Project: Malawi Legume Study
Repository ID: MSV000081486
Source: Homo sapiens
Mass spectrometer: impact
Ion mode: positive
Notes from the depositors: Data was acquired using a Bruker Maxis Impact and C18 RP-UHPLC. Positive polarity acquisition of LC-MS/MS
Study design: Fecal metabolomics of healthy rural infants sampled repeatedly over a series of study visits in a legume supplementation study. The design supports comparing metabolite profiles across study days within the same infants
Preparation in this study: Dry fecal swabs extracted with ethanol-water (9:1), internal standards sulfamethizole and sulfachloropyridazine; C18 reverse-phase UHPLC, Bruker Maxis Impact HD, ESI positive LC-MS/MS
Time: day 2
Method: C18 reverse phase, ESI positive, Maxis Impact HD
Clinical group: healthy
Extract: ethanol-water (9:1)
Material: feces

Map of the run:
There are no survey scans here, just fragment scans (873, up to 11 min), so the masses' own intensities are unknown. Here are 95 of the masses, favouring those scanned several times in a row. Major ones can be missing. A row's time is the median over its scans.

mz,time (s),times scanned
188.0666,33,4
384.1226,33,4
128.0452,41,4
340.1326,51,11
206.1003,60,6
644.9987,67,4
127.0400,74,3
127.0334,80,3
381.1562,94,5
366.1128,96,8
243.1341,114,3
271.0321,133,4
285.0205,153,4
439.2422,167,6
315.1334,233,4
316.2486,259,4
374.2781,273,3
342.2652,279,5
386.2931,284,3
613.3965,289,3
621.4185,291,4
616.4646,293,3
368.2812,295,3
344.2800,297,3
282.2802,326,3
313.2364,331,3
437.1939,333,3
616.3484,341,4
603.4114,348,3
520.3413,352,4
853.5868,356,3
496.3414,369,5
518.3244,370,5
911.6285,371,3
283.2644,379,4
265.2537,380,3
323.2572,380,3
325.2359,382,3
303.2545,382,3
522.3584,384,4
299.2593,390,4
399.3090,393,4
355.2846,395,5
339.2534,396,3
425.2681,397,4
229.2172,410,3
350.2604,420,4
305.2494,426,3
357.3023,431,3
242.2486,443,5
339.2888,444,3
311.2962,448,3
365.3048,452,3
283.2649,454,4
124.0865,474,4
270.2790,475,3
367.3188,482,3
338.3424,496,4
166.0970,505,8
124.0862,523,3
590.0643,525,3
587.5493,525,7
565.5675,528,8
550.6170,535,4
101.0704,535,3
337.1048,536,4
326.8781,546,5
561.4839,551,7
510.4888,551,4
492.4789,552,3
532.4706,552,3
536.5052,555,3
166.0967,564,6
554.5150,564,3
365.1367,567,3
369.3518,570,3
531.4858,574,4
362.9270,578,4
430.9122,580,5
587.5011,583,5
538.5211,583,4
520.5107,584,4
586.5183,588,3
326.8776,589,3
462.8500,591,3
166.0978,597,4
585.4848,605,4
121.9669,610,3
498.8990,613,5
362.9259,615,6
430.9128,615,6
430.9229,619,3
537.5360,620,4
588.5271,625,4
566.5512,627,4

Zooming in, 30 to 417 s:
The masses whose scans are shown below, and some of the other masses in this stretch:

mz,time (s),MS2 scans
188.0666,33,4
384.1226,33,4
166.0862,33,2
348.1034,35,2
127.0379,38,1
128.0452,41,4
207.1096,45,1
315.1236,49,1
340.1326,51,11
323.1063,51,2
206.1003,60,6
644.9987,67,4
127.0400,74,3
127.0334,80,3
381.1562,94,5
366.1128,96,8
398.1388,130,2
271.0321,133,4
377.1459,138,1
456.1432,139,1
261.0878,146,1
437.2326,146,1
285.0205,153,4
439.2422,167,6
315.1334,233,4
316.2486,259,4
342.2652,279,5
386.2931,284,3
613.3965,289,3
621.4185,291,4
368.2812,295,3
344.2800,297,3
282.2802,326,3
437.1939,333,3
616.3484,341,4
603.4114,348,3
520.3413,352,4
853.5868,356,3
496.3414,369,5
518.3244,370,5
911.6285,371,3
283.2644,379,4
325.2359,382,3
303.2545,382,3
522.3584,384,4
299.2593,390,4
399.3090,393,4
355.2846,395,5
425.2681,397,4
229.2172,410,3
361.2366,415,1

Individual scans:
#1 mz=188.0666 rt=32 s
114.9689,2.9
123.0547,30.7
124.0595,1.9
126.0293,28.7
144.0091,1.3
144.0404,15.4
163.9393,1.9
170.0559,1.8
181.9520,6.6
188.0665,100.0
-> Ion formula C6H10N3O4+; adduct and structure open. Confidence 1.00. Class: Azoles.

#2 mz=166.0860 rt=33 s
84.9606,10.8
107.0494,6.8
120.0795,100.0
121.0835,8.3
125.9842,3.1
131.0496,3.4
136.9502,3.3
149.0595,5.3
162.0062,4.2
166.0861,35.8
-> Neutral losses: CH2O2 to 120.0795. Ion formula probably C9H12NO2+. This scan alone may not settle the call.

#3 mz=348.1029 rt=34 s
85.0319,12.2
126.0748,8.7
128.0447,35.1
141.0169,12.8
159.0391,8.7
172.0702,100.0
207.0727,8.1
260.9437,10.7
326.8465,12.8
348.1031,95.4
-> Neutral losses: C6H8O6 to 172.0702. C12H18N3O9+; most likely C12H17N3O9 as [M+H]+. No structure assigned.

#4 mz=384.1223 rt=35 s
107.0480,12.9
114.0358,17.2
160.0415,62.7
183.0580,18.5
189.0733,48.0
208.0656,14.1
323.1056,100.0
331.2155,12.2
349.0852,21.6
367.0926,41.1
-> Neutral losses: H2O + NH3 to 349.0852. Ion formula probably C16H22N3O6S+. Confidence 0.53.
Structure candidates for C16H21N3O6S [M+H]+, most likely first:
  amoxicilloic acid, CC1(C)SC(C(NC(=O)C(N)c2ccc(O)cc2)C(=O)O)NC1C(=O)O 0.39
  none of these 0.61

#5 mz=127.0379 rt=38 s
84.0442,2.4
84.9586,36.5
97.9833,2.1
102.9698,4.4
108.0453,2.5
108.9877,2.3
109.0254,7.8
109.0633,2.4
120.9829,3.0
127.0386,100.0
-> Reads as inorganic or metal-containing ion. Confidence 0.80.

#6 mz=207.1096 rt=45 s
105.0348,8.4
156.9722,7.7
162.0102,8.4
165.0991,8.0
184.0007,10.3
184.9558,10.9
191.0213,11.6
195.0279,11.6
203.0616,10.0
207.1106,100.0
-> Neutral losses: C2H2O to 165.0991. Ion formula probably C9H16N2NaO2+. This ion alone may not settle the call.

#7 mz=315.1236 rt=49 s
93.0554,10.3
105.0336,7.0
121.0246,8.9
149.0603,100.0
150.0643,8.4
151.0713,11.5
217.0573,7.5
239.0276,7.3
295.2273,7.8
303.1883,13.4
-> C18H19O5+; most likely C18H18O5 as [M+H]+. No structure assigned. Confidence 0.78.
Structure candidates for C18H18O5 [M+H]+, most likely first:
  Diethylene glycol dibenzoate, O=C(OCCOCCOC(=O)c1ccccc1)c1ccccc1 0.44
  none of these 0.56

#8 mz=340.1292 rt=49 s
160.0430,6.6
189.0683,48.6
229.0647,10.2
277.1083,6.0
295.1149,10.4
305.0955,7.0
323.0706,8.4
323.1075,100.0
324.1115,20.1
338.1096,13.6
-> Ion formula probably C18H18N3O4+. This scan alone may not settle the call.

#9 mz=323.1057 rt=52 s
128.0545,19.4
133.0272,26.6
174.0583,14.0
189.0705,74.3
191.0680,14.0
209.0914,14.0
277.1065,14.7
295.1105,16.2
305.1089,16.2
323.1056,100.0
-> Neutral losses: CO to 295.1105. C15H19N2O4S+; most likely C15H18N2O4S as [M+H]+. No structure assigned. This scan alone may not settle the call. Confidence 0.88.

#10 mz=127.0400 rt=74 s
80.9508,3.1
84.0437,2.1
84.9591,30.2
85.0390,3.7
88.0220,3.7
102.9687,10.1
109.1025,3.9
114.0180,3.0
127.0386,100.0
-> Ion formula probably C6H7O3+. This scan alone may not settle the call.

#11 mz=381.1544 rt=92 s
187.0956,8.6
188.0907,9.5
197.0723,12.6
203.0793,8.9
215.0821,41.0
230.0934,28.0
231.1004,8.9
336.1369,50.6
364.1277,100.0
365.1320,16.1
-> Neutral losses: NH3 to 364.1277. C20H21N4O4+; most likely C20H20N4O4 as [M+H]+. No structure assigned. This scan alone may not settle the call. Confidence 0.78.

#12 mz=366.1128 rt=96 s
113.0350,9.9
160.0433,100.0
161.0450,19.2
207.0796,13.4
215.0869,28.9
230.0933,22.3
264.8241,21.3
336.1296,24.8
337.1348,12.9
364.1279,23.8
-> Ion formula probably C16H20N3O5S+. Confidence 0.50.
Structure candidates for C16H19N3O5S [M+H]+, most likely first:
  Amoxicillin, CC1(C)SC2C(NC(=O)C(N)c3ccc(O)cc3)C(=O)N2C1C(=O)O 0.08
  amoxicillin diketopiperazine, CC1(C)SC(C2NC(=O)C(c3ccc(O)cc3)NC2=O)NC1C(=O)O 0.03
  none of these 0.89

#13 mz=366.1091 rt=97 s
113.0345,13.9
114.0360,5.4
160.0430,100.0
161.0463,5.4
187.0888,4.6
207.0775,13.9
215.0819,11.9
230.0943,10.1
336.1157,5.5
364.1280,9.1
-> C16H20N3O5S+; most likely C16H19N3O5S as [M+H]+. No structure assigned. This scan alone may not settle the call. Confidence 0.79.

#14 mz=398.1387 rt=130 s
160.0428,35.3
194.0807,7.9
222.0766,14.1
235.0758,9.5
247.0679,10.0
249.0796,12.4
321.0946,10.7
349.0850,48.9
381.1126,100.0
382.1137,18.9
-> Neutral losses: NH3 to 381.1126. Ion formula probably C17H24N3O6S+. Confidence 0.55.

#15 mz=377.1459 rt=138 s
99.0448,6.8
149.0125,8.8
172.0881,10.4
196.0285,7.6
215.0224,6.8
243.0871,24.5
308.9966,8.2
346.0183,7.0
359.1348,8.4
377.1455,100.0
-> Neutral losses: H2O to 359.1348. Tentatively Riboflavin, Cc1cc2nc3c(=O)[nH]c(=O)nc-3n(CC(O)C(O)C(O)CO)c2cc1C (C17H20N4O6, [M+H]+).

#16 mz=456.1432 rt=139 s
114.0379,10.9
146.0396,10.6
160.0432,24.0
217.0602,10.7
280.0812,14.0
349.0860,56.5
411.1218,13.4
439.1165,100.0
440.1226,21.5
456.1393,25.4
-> Neutral losses: NH3 to 439.1165, CH3NO to 411.1218. C19H26N3O8S+; most likely C19H22N2O8S as [M+NH4]+. No structure assigned. Confidence 0.73.

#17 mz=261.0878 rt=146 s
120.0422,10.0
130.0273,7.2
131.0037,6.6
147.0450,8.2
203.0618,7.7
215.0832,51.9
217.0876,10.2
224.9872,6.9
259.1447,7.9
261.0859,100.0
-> Neutral losses: CH2O2 to 215.0832. C13H13N2O4+; most likely C13H12N2O4 as [M+H]+. No structure assigned. This scan alone may not settle the call. Confidence 0.71.

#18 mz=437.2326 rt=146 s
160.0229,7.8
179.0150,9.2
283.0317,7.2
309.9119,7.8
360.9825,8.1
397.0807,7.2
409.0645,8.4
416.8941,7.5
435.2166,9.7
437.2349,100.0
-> Ion formula probably C18H38NaO10+. This ion alone may not settle the call.

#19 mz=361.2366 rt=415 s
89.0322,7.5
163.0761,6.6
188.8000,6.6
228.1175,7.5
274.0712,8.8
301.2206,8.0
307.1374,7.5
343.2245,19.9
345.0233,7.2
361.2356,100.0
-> Neutral losses: H2O to 343.2245. Ion formula probably C22H33O4+.

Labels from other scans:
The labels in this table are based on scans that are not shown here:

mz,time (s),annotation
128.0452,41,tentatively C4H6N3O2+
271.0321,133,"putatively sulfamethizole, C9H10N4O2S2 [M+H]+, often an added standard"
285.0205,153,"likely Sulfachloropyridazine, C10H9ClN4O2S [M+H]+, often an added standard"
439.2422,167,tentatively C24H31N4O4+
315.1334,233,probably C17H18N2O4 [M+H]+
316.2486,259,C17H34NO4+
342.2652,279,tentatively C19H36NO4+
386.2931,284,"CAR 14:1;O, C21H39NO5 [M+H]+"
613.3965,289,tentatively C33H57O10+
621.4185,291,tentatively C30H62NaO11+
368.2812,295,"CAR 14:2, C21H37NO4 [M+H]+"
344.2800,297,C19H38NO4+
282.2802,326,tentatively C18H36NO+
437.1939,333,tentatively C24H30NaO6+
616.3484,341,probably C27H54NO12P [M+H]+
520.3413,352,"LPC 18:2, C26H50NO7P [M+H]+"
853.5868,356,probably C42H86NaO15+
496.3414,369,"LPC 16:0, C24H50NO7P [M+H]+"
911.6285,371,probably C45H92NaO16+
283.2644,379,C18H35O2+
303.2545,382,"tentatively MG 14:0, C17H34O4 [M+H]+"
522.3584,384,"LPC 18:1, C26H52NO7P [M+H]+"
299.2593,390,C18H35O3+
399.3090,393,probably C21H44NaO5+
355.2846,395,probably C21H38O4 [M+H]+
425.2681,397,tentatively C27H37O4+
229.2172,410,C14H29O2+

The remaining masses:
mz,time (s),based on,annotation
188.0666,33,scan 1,C6H10N3O4+
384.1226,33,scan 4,tentatively C16H22N3O6S+
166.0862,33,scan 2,tentatively C9H12NO2+
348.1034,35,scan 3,probably C12H17N3O9 [M+H]+
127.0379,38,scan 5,probably an inorganic or metal-containing ion
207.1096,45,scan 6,tentatively C9H16N2NaO2+
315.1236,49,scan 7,probably C18H18O5 [M+H]+
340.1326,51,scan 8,tentatively C18H18N3O4+
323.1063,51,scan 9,probably C15H18N2O4S [M+H]+
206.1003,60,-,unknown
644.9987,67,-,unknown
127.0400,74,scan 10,tentatively C6H7O3+
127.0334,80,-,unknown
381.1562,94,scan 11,probably C20H20N4O4 [M+H]+
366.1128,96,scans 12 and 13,probably C16H19N3O5S [M+H]+
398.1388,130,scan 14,tentatively C17H24N3O6S+
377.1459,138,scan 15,"tentatively Riboflavin, C17H20N4O6 [M+H]+"
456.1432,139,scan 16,probably C19H22N2O8S [M+NH4]+
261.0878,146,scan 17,probably C13H12N2O4 [M+H]+
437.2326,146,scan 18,tentatively C18H38NaO10+
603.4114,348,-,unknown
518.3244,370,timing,probably [M+Na]+ of the molecule that gives 496.3414 (LPC 16:0)
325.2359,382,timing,probably [M+Na]+ of the molecule that gives 303.2545 (tentatively MG 14:0)
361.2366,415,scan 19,tentatively C22H33O4+

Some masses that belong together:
- At 369 s, 2 masses probably come from one molecule, LPC 16:0 (C24H50NO7P): 496.3414 [M+H]+ and 518.3244 [M+Na]+.
- At 382 s, 2 masses probably come from one molecule, tentatively MG 14:0 (C17H34O4): 303.2545 [M+H]+ and 325.2359 [M+Na]+.